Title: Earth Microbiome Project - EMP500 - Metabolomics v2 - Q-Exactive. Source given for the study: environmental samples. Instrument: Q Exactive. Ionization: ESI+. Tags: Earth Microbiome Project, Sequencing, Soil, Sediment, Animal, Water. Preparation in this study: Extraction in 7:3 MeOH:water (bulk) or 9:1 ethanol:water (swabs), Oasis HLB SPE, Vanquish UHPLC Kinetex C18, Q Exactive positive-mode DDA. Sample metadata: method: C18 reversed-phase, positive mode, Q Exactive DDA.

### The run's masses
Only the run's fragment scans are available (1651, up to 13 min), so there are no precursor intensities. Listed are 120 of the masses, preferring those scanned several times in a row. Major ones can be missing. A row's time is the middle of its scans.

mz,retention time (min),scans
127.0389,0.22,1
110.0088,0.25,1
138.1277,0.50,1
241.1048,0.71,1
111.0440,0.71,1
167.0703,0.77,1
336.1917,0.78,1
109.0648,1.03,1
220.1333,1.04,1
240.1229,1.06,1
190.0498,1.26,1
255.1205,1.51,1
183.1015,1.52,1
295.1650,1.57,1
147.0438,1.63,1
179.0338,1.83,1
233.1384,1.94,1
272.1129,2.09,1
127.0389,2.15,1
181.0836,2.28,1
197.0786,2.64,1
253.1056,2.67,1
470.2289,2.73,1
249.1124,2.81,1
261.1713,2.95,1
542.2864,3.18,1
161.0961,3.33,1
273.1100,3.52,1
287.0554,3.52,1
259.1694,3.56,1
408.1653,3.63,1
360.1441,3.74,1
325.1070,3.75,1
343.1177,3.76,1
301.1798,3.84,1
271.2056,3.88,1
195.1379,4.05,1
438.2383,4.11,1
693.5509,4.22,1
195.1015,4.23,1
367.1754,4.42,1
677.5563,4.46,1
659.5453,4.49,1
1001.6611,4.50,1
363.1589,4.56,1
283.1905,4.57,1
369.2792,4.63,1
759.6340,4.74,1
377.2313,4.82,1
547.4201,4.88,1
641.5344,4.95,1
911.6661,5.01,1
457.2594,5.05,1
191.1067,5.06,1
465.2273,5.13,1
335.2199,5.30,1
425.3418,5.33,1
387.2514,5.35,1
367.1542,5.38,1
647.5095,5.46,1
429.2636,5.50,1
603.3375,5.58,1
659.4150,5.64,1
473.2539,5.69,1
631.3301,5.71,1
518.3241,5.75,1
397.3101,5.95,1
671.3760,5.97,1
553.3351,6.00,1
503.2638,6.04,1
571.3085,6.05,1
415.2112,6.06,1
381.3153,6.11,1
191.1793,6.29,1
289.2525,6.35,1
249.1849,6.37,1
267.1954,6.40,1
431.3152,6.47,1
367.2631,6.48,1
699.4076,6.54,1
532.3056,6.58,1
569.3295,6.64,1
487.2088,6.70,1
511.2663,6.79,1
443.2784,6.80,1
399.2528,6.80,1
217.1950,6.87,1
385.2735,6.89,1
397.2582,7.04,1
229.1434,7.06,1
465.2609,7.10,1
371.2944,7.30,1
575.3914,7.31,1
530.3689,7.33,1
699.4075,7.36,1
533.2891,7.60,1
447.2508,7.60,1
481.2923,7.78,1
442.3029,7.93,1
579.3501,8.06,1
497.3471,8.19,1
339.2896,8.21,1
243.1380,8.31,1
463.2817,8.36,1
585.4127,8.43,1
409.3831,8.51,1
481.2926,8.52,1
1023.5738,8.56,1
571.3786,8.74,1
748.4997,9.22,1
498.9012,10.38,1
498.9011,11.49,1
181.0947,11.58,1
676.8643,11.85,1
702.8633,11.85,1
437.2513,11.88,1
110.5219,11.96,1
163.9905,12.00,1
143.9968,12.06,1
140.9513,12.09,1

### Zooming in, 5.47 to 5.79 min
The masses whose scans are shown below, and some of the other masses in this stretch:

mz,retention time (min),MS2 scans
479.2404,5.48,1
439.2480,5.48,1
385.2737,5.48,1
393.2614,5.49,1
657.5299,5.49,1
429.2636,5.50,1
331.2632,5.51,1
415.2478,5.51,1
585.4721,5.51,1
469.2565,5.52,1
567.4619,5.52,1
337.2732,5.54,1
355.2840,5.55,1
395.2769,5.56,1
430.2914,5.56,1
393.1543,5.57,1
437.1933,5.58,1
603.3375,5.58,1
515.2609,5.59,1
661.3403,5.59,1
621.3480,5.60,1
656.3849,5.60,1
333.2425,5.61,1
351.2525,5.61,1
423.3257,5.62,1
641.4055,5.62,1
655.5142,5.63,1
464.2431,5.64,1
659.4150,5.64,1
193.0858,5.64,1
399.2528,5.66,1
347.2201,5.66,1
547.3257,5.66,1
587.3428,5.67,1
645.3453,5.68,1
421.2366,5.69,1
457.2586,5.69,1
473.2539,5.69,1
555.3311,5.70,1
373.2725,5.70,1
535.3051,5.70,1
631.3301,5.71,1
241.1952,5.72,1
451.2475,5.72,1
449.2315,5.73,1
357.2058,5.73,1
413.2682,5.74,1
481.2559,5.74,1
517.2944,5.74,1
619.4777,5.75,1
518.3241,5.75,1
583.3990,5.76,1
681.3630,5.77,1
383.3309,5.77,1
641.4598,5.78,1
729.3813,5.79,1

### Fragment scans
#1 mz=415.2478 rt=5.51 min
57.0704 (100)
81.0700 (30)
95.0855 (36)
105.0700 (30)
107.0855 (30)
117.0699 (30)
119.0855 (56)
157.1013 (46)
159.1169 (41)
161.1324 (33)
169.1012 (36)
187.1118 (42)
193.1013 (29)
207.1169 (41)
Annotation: Composition C25H35O5+; not identified further. Confidence 0.91.
Assigned peaks: 207.1169 C16H15+; 193.1013 C15H13+; 187.1118 C13H15O+; 169.1012 C13H13+; 161.1324 C12H17+; 157.1013 C12H13+; 119.0855 C9H11+; 117.0699 C9H9+; 107.0855 C8H11+; 105.0700 C8H9+; 95.0855 C7H11+; 81.0700 C6H9+; 57.0704 C4H9+

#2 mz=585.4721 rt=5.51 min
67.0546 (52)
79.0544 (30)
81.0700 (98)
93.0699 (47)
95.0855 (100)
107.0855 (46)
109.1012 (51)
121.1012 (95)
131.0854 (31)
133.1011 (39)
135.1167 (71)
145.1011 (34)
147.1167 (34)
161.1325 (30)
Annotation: Ion C34H65O7+; neutral C34H64O7, RDBE 3; structure open.
Assigned peaks: 161.1325 C12H17+; 147.1167 C11H15+; 131.0854 C10H11+; 109.1012 C8H13+; 107.0855 C8H11+; 95.0855 C7H11+; 93.0699 C7H9+; 81.0700 C6H9+; 79.0544 C6H7+; 67.0546 C5H7+

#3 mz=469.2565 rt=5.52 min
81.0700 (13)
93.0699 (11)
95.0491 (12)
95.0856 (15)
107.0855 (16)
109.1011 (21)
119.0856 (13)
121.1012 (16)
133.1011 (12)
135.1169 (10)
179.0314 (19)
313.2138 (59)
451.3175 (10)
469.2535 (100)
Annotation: Composition C26H38NaO6+; not identified further. Another ion of the same compound would help confirm this. Confidence 0.91.
Assigned peaks: 469.2535 precursor; 313.2138 C19H30NaO2+ (C7H8O4 lost); 179.0314 C7H8NaO4+; 119.0856 C9H11+; 109.1011 C8H13+; 107.0855 C8H11+; 95.0856 C7H11+; 95.0491 C6H7O+; 93.0699 C7H9+; 81.0700 C6H9+

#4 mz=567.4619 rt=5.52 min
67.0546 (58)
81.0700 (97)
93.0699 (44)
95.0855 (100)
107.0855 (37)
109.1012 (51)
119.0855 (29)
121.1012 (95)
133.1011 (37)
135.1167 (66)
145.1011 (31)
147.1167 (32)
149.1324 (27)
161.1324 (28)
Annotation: Level 4: C34H63O6+.
Assigned peaks: 161.1324 C12H17+; 149.1324 C11H17+; 147.1167 C11H15+; 119.0855 C9H11+; 109.1012 C8H13+; 107.0855 C8H11+; 95.0855 C7H11+; 93.0699 C7H9+; 81.0700 C6H9+; 67.0546 C5H7+

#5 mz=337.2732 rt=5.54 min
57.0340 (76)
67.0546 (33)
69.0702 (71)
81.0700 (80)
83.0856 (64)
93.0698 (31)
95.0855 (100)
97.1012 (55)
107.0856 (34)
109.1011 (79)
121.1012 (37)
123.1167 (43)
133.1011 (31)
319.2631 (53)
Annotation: Composition C21H37O3+; not identified further. Confidence 1.00.
Assigned peaks: 319.2631 C21H35O2+ (H2O lost); 123.1167 C9H15+; 109.1011 C8H13+; 107.0856 C8H11+; 97.1012 C7H13+; 95.0855 C7H11+; 93.0698 C7H9+; 83.0856 C6H11+; 81.0700 C6H9+; 69.0702 C5H9+; 67.0546 C5H7+; 57.0340 C3H5O+

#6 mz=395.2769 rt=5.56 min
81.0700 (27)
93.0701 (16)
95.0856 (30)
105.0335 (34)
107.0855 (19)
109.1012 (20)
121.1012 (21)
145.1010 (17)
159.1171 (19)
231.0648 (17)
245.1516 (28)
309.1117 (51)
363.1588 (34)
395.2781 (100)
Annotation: Fragments with one fitting formula: 109.1012 C8H13+, 107.0855 C8H11+, 95.0856 C7H11+, 93.0701 C7H9+, 81.0700 C6H9+.

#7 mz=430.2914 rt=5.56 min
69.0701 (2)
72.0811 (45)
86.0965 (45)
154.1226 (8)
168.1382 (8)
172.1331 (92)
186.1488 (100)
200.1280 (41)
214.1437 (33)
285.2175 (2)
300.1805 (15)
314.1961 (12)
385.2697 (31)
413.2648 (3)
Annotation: Ion C21H40N3O6+, likely [M+NH4]+ of C21H36N2O6; structure open. Confidence 0.96. Likely class: Peptidomimetics.
Candidates for C21H36N2O6 [M+NH4]+, with the chance of each: CCC(C)C1NC(=O)C(C(C)C)OC(=O)C(C(C)C)NC(=O)C(C(C)C)OC1=O (in silico) 0.12; CC(C)CC1NC(=O)C(C(C)C)OC(=O)C(C(C)C)NC(=O)C(C(C)C)OC1=O (in silico) 0.06; none of these 0.82
Assigned peaks: 385.2697 C20H37N2O5+ (CH3NO lost); 314.1961 C16H28NO5+ (C5H12N2O lost); 300.1805 C15H26NO5+ (C6H14N2O lost); 214.1437 C11H20NO3+; 200.1280 C10H18NO3+; 186.1488 C10H20NO2+; 172.1331 C9H18NO2+; 168.1382 C10H18NO+; 154.1226 C9H16NO+; 86.0965 C5H12N+; 72.0811 C4H10N+

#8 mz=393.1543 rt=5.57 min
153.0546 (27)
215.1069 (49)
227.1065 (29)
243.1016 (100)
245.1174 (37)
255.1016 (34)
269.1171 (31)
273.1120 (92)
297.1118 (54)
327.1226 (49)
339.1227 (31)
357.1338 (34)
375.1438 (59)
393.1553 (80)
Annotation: Composition C20H25O8+; not identified further. Confidence 0.98.
Assigned peaks: 393.1553 precursor; 375.1438 C20H23O7+ (H2O lost); 357.1338 C20H21O6+ (2 H2O lost); 339.1227 C20H19O5+ (3 H2O lost); 327.1226 C19H19O5+; 297.1118 C18H17O4+; 273.1120 C16H17O4+ (C4H8O4 lost); 269.1171 C17H17O3+ (C3H8O5 lost); 255.1016 C16H15O3+ (C4H10O5 lost); 245.1174 C15H17O3+ (C5H8O5 lost); 243.1016 C15H15O3+ (C5H10O5 lost); 227.1065 C15H15O2+ (C5H10O6 lost); 215.1069 C14H15O2+ (C6H10O6 lost); 153.0546 C8H9O3+

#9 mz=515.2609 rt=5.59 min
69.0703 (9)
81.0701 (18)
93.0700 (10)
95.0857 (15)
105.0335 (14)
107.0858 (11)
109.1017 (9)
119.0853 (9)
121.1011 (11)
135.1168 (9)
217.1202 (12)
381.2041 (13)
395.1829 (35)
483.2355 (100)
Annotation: Ion formula probably C27H40NaO8+. Confidence 0.82.
Assigned peaks: 483.2355 C26H36NaO7+ (CH4O lost); 395.1829 C22H28NaO5+ (C5H12O3 lost); 381.2041 C22H30NaO4+ (C5H10O4 lost); 217.1202 C12H18NaO2+; 119.0853 C9H11+; 109.1017 C8H13+; 107.0858 C8H11+; 105.0335 C7H5O+; 95.0857 C7H11+; 93.0700 C7H9+; 81.0701 C6H9+; 69.0703 C5H9+

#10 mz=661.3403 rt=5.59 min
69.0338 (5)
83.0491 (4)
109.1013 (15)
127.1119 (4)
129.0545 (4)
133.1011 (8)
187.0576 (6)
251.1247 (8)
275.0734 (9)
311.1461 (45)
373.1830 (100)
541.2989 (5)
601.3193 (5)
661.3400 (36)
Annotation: Fragments with one fitting formula: 109.1013 C8H13+, 69.0338 C4H5O+. Candidate ion formulas, none certain: C30H54NaO14+ 0.36.

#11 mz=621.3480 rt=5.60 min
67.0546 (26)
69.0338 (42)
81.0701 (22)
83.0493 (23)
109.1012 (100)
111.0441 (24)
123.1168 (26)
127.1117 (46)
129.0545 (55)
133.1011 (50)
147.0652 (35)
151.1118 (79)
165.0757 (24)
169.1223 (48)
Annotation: Ion formula probably C30H53O13+. Confidence 0.83.
Assigned peaks: 169.1223 C10H17O2+; 165.0757 C6H13O5+; 151.1118 C10H15O+; 147.0652 C6H11O4+; 129.0545 C6H9O3+; 127.1117 C8H15O+; 123.1168 C9H15+; 111.0441 C6H7O2+; 109.1012 C8H13+; 83.0493 C5H7O+; 81.0701 C6H9+; 69.0338 C4H5O+; 67.0546 C5H7+

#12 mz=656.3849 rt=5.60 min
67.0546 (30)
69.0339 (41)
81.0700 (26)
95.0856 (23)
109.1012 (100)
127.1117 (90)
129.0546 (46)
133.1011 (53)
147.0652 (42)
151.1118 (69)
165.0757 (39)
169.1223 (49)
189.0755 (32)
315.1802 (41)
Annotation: Ion formula probably C30H58NO14+. Confidence 0.57.
Assigned peaks: 315.1802 C16H27O6+; 189.0755 C8H13O5+; 169.1223 C10H17O2+; 165.0757 C6H13O5+; 151.1118 C10H15O+; 147.0652 C6H11O4+; 129.0546 C6H9O3+; 127.1117 C8H15O+; 109.1012 C8H13+; 95.0856 C7H11+; 81.0700 C6H9+; 69.0339 C4H5O+; 67.0546 C5H7+

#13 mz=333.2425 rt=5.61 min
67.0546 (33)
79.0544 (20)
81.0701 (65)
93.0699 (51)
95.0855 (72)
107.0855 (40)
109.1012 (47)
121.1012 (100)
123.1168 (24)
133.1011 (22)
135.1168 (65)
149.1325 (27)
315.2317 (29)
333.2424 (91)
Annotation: Composition C21H33O3+; not identified further. Confidence 0.99.
Assigned peaks: 333.2424 precursor; 315.2317 C21H31O2+ (H2O lost); 149.1325 C11H17+ (C10H16O3 lost); 123.1168 C9H15+; 109.1012 C8H13+; 107.0855 C8H11+; 95.0855 C7H11+; 93.0699 C7H9+; 81.0701 C6H9+; 79.0544 C6H7+; 67.0546 C5H7+

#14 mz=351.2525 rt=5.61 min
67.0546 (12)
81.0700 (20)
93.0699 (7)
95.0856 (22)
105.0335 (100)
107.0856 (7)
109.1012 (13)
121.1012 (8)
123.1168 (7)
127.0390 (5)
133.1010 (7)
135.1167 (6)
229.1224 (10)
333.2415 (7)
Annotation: Composition C21H35O4+; not identified further. Confidence 1.00.
Assigned peaks: 333.2415 C21H33O3+ (H2O lost); 127.0390 C6H7O3+; 123.1168 C9H15+; 109.1012 C8H13+; 107.0856 C8H11+; 105.0335 C7H5O+; 95.0856 C7H11+; 93.0699 C7H9+; 81.0700 C6H9+; 67.0546 C5H7+

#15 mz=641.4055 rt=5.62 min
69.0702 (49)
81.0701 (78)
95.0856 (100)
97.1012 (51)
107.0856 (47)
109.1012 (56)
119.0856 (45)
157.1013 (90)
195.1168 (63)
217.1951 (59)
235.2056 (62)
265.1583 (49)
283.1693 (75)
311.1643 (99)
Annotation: Ion formula probably C38H57O8+. Confidence 0.59.
Assigned peaks: 311.1643 C20H23O3+; 283.1693 C19H23O2+; 265.1583 C19H21O+; 235.2056 C16H27O+; 217.1951 C16H25+; 195.1168 C15H15+; 157.1013 C12H13+; 119.0856 C9H11+; 109.1012 C8H13+; 107.0856 C8H11+; 97.1012 C7H13+; 95.0856 C7H11+; 81.0701 C6H9+; 69.0702 C5H9+

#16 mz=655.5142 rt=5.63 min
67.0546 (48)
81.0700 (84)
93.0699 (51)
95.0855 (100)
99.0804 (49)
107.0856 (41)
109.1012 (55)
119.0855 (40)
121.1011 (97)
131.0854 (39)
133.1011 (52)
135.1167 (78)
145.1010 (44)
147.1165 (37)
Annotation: Ion formula probably C38H71O8+. Confidence 0.57.
Assigned peaks: 147.1165 C11H15+; 131.0854 C10H11+; 119.0855 C9H11+; 109.1012 C8H13+; 107.0856 C8H11+; 99.0804 C6H11O+; 95.0855 C7H11+; 93.0699 C7H9+; 81.0700 C6H9+; 67.0546 C5H7+

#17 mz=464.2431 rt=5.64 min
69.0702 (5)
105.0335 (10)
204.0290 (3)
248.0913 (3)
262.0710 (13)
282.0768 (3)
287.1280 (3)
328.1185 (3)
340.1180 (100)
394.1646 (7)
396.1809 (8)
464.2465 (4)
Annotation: Composition C28H34NO5+; not identified further. Confidence 0.91.
Assigned peaks: 464.2465 precursor; 396.1809 C23H26NO5+ (C5H8 lost); 394.1646 C23H24NO5+ (C5H10 lost); 340.1180 C19H18NO5+ (C9H16 lost); 262.0710 C13H12NO5+; 105.0335 C7H5O+; 69.0702 C5H9+

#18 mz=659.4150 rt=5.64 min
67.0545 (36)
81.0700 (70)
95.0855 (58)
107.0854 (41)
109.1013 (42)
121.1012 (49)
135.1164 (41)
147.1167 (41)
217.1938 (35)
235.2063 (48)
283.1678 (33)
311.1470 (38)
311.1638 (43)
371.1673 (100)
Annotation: Ion formula probably C38H59O9+. Confidence 0.61.
Assigned peaks: 311.1638 C20H23O3+; 235.2063 C16H27O+; 147.1167 C11H15+; 109.1013 C8H13+; 107.0854 C8H11+; 95.0855 C7H11+; 81.0700 C6H9+; 67.0545 C5H7+

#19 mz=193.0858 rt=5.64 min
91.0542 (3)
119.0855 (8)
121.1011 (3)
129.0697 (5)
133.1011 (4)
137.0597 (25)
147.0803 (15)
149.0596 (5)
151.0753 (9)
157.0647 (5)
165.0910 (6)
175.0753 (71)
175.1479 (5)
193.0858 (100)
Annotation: Composition C11H13O3+; not identified further. Confidence 1.00.
Assigned peaks: 193.0858 precursor; 175.0753 C11H11O2+ (H2O lost); 165.0910 C10H13O2+ (CO lost); 157.0647 C11H9O+ (2 H2O lost); 151.0753 C9H11O2+ (C2H2O lost); 149.0596 C9H9O2+ (C2H4O lost); 147.0803 C10H11O+ (CH2O2 lost); 137.0597 C8H9O2+ (C3H4O lost); 129.0697 C10H9+ (CH2O2 + H2O lost); 119.0855 C9H11+ (C2H2O3 lost); 91.0542 C7H7+ (C4H6O3 lost)

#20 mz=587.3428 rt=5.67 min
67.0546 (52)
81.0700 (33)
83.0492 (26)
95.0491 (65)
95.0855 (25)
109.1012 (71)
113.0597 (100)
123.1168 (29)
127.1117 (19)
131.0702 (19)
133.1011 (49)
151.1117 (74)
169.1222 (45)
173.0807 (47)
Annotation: Ion C30H51O11+, likely [M+H]+ of C30H50O11; structure open. Confidence 0.72.
Assigned peaks: 173.0807 C8H13O4+; 169.1222 C10H17O2+; 151.1117 C10H15O+; 131.0702 C6H11O3+; 127.1117 C8H15O+; 123.1168 C9H15+; 113.0597 C6H9O2+; 109.1012 C8H13+; 95.0855 C7H11+; 95.0491 C6H7O+; 83.0492 C5H7O+; 81.0700 C6H9+; 67.0546 C5H7+

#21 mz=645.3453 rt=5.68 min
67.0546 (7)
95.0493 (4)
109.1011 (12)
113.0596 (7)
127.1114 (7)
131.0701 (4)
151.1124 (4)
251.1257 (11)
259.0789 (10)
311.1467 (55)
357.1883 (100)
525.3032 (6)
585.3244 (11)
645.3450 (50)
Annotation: Losses from the precursor: C2H4O2 to 585.3244. Fragments with one fitting formula: 127.1114 C8H15O+, 113.0596 C6H9O2+, 109.1011 C8H13+, 67.0546 C5H7+. Candidate ion formulas, none certain: C30H54NaO13+ 0.12.

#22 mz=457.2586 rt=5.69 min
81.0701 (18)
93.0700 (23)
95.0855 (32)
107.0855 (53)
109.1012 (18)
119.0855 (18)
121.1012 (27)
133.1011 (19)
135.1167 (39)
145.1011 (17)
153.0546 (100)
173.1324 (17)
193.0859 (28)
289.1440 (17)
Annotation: Composition C27H37O6+; not identified further. Confidence 0.98.
Assigned peaks: 289.1440 C17H21O4+ (C10H16O2 lost); 193.0859 C11H13O3+; 173.1324 C13H17+; 153.0546 C8H9O3+; 119.0855 C9H11+; 109.1012 C8H13+; 107.0855 C8H11+; 95.0855 C7H11+; 93.0700 C7H9+; 81.0701 C6H9+

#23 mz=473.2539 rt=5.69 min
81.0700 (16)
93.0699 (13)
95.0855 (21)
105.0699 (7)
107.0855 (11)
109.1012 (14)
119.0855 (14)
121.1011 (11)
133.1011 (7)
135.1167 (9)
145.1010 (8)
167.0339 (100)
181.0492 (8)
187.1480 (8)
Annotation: Composition C27H37O7+; not identified further. Confidence 1.00. Likely class: Prenol lipids.
Assigned peaks: 187.1480 C14H19+; 181.0492 C9H9O4+; 167.0339 C8H7O4+; 119.0855 C9H11+; 109.1012 C8H13+; 107.0855 C8H11+; 105.0699 C8H9+; 95.0855 C7H11+; 93.0699 C7H9+; 81.0700 C6H9+

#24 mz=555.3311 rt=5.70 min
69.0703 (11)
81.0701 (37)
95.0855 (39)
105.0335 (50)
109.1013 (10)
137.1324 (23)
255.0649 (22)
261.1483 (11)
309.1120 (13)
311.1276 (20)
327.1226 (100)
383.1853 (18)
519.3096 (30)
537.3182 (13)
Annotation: Ion formula probably C33H47O7+. Confidence 0.83.
Assigned peaks: 519.3096 C33H43O5+ (2 H2O lost); 383.1853 C23H27O5+ (C10H20O2 lost); 327.1226 C19H19O5+; 311.1276 C19H19O4+; 309.1120 C19H17O4+; 261.1483 C16H21O3+; 255.0649 C15H11O4+; 137.1324 C10H17+; 109.1013 C8H13+; 105.0335 C7H5O+; 95.0855 C7H11+; 81.0701 C6H9+; 69.0703 C5H9+

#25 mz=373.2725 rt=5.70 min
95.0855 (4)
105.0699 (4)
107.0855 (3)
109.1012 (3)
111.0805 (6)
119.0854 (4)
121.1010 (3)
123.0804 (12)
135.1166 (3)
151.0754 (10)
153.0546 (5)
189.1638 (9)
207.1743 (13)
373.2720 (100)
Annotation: Best formula C22H38O3 as [M+Na]+; not identified further.
Assigned peaks: 373.2720 precursor; 207.1743 C14H23O+ (C8H15NaO2 lost); 189.1638 C14H21+ (C8H17NaO3 lost); 153.0546 C8H9O3+; 151.0754 C9H11O2+; 123.0804 C8H11O+; 119.0854 C9H11+; 111.0805 C7H11O+; 109.1012 C8H13+; 107.0855 C8H11+; 105.0699 C8H9+; 95.0855 C7H11+

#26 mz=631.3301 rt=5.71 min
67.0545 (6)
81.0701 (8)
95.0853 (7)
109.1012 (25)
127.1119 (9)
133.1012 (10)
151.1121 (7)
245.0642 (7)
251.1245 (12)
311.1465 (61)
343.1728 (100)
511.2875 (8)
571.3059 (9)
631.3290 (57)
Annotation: Ion formula probably C29H52NaO13+. Confidence 0.59.
Assigned peaks: 631.3290 precursor; 511.2875 C25H44NaO9+ (C4H8O4 lost); 343.1728 C15H28NaO7+; 311.1465 C14H24NaO6+; 251.1245 C12H20NaO4+; 151.1121 C10H15O+; 127.1119 C8H15O+; 109.1012 C8H13+; 95.0853 C7H11+; 81.0701 C6H9+; 67.0545 C5H7+

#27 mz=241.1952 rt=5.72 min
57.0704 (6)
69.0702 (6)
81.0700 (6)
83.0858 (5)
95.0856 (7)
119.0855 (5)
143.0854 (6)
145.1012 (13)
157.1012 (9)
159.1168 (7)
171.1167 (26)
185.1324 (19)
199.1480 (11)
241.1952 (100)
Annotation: Composition C18H25+; not identified further. Confidence 0.99.
Assigned peaks: 241.1952 precursor; 199.1480 C15H19+ (C3H6 lost); 185.1324 C14H17+ (C4H8 lost); 171.1167 C13H15+ (C5H10 lost); 157.1012 C12H13+ (C6H12 lost); 143.0854 C11H11+ (C7H14 lost); 119.0855 C9H11+ (C9H14 lost); 95.0856 C7H11+ (C11H14 lost); 83.0858 C6H11+ (C12H14 lost); 81.0700 C6H9+ (C12H16 lost); 69.0702 C5H9+ (C13H16 lost); 57.0704 C4H9+ (C14H16 lost)

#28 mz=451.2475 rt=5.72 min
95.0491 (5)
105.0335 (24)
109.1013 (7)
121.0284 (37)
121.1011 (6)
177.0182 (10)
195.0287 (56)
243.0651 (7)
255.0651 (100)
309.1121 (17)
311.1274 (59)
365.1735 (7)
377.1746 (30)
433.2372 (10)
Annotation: Composition C28H35O5+; not identified further. Confidence 0.99. Likely class: Benzene and substituted derivatives.
Assigned peaks: 433.2372 C28H33O4+ (H2O lost); 377.1746 C24H25O4+ (C4H10O lost); 311.1274 C19H19O4+ (C9H16O lost); 309.1121 C19H17O4+ (C9H18O lost); 255.0651 C15H11O4+ (C13H24O lost); 243.0651 C14H11O4+; 195.0287 C9H7O5+; 177.0182 C9H5O4+; 121.0284 C7H5O2+; 109.1013 C8H13+; 105.0335 C7H5O+; 95.0491 C6H7O+

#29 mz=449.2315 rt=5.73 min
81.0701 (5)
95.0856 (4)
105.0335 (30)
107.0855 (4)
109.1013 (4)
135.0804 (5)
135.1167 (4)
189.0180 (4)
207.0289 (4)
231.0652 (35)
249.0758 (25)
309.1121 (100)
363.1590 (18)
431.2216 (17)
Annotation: Ion C28H33O5+, likely [M+H]+ of C28H32O5; structure open. Confidence 0.87. Likely class: Benzene and substituted derivatives.
Assigned peaks: 431.2216 C28H31O4+ (H2O lost); 363.1590 C23H23O4+ (C5H10O lost); 309.1121 C19H17O4+ (C9H16O lost); 249.0758 C13H13O5+; 231.0652 C13H11O4+; 135.0804 C9H11O+; 109.1013 C8H13+; 107.0855 C8H11+; 105.0335 C7H5O+; 81.0701 C6H9+

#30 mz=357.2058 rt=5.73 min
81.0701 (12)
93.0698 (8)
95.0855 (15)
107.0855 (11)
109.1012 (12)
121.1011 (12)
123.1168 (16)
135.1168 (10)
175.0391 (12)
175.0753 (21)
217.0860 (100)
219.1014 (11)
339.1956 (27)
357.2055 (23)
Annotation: Composition C22H29O4+; not identified further. Confidence 1.00.
Assigned peaks: 357.2055 precursor; 339.1956 C22H27O3+ (H2O lost); 219.1014 C13H15O3+ (C9H14O lost); 217.0860 C13H13O3+ (C9H16O lost); 175.0753 C11H11O2+ (C11H18O2 lost); 175.0391 C10H7O3+ (C12H22O lost); 123.1168 C9H15+; 109.1012 C8H13+; 107.0855 C8H11+; 95.0855 C7H11+; 93.0698 C7H9+; 81.0701 C6H9+

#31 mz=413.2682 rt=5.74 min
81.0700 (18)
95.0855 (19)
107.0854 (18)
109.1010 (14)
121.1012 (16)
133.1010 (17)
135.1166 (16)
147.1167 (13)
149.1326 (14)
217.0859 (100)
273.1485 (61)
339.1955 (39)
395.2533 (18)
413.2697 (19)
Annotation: Candidate ion formulas, none certain: C26H37O4+ 0.84. Under C26H37O4+: fragment formulas: 339.1955 C22H27O3+, 273.1485 C17H21O3+, 217.0859 C13H13O3+, 149.1326 C11H17+, 147.1167 C11H15+, 109.1010 C8H13+, 107.0854 C8H11+, 95.0855 C7H11+, 81.0700 C6H9+.

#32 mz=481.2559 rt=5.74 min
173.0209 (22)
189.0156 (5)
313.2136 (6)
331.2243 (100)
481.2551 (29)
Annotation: Candidate ion formulas, none certain: C27H38NaO6+ 0.34.

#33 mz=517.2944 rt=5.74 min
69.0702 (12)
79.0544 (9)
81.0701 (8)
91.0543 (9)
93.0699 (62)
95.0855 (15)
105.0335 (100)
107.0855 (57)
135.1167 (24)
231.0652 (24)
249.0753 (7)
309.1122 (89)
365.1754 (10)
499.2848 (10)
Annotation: Composition C33H41O5+; not identified further. Confidence 0.93.
Assigned peaks: 499.2848 C33H39O4+ (H2O lost); 365.1754 C23H25O4+ (C10H16O lost); 309.1122 C19H17O4+; 249.0753 C13H13O5+; 231.0652 C13H11O4+; 107.0855 C8H11+; 105.0335 C7H5O+; 95.0855 C7H11+; 93.0699 C7H9+; 91.0543 C7H7+; 81.0701 C6H9+; 79.0544 C6H7+; 69.0702 C5H9+

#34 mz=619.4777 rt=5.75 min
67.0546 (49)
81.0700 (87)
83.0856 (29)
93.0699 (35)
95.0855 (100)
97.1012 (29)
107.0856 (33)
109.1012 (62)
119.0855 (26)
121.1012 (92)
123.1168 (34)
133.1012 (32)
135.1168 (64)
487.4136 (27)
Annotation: Candidate ion formulas, none certain: C34H67O9+ 0.84. The first would be C34H66O9 as [M+H]+. Under C34H67O9+: fragments: 487.4136 C32H55O3+, 123.1168 C9H15+, 119.0855 C9H11+, 109.1012 C8H13+, 107.0856 C8H11+, 97.1012 C7H13+, 95.0855 C7H11+, 93.0699 C7H9+, 83.0856 C6H11+, 81.0700 C6H9+, 67.0546 C5H7+.

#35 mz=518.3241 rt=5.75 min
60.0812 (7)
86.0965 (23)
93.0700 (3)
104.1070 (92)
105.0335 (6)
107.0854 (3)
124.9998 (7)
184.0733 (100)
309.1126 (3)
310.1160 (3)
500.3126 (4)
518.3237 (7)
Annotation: LPC 18:3, C26H48NO7P, [M+H]+; lysophosphatidylcholine by its class-specific fragments. Double-bond position and branching are not determined.
Assigned peaks: 518.3237 precursor; 500.3126 C26H47NO6P+ (H2O lost); 184.0733 C5H15NO4P+; 124.9998 C2H6O4P+; 105.0335 C7H5O+; 104.1070 C5H14NO+; 86.0965 C5H12N+; 60.0812 C3H10N+

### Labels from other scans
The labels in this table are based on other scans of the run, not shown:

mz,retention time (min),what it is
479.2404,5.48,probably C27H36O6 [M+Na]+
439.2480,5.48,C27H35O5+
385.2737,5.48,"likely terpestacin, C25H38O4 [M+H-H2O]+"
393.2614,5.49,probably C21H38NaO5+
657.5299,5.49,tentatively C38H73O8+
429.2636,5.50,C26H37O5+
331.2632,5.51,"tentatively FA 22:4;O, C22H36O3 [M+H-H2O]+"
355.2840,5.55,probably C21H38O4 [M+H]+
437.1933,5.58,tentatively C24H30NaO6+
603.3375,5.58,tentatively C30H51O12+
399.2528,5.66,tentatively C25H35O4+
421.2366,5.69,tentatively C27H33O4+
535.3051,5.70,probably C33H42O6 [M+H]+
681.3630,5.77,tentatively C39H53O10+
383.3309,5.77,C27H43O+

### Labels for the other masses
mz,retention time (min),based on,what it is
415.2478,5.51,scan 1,C25H35O5+
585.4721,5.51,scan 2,C34H65O7+
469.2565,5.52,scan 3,probably C26H38NaO6+
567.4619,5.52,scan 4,C34H63O6+
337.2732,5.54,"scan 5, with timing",probably [M+H-H2O]+ of the molecule that gives 355.2840 (C21H38O4)
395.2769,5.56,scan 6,unlabelled
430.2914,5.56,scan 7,probably C21H36N2O6 [M+NH4]+
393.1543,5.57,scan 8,C20H25O8+
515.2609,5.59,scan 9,tentatively C27H40NaO8+
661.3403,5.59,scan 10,unlabelled
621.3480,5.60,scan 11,tentatively C30H53O13+
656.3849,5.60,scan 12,tentatively C30H58NO14+
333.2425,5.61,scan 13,C21H33O3+
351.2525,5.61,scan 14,C21H35O4+
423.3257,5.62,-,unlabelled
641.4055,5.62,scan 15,tentatively C38H57O8+
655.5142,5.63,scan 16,tentatively C38H71O8+
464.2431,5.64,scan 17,C28H34NO5+
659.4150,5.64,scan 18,tentatively C38H59O9+
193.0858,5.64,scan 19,C11H13O3+
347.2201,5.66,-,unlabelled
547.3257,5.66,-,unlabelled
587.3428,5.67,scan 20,probably C30H50O11 [M+H]+
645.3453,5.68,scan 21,unlabelled
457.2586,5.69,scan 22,C27H37O6+
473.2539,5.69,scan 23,C27H37O7+
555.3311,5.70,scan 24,tentatively C33H47O7+
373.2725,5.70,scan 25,probably C22H38O3 [M+Na]+
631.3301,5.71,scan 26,tentatively C29H52NaO13+
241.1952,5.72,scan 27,C18H25+
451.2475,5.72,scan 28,C28H35O5+
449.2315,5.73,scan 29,probably C28H32O5 [M+H]+
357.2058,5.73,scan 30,C22H29O4+
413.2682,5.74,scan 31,unlabelled
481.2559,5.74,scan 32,unlabelled
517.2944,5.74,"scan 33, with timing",probably [M+H-H2O]+ of the molecule that gives 535.3051 (C33H42O6)
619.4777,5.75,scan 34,unlabelled
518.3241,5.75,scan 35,"LPC 18:3, C26H48NO7P [M+H]+"
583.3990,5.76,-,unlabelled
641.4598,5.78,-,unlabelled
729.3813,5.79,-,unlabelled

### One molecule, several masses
- At 5.55 min, 2 masses probably come from one molecule, C21H38O4: 355.2840 [M+H]+ and 337.2732 [M+H-H2O]+.
- At 5.70 min, 2 masses probably come from one molecule, C33H42O6: 535.3051 [M+H]+ and 517.2944 [M+H-H2O]+.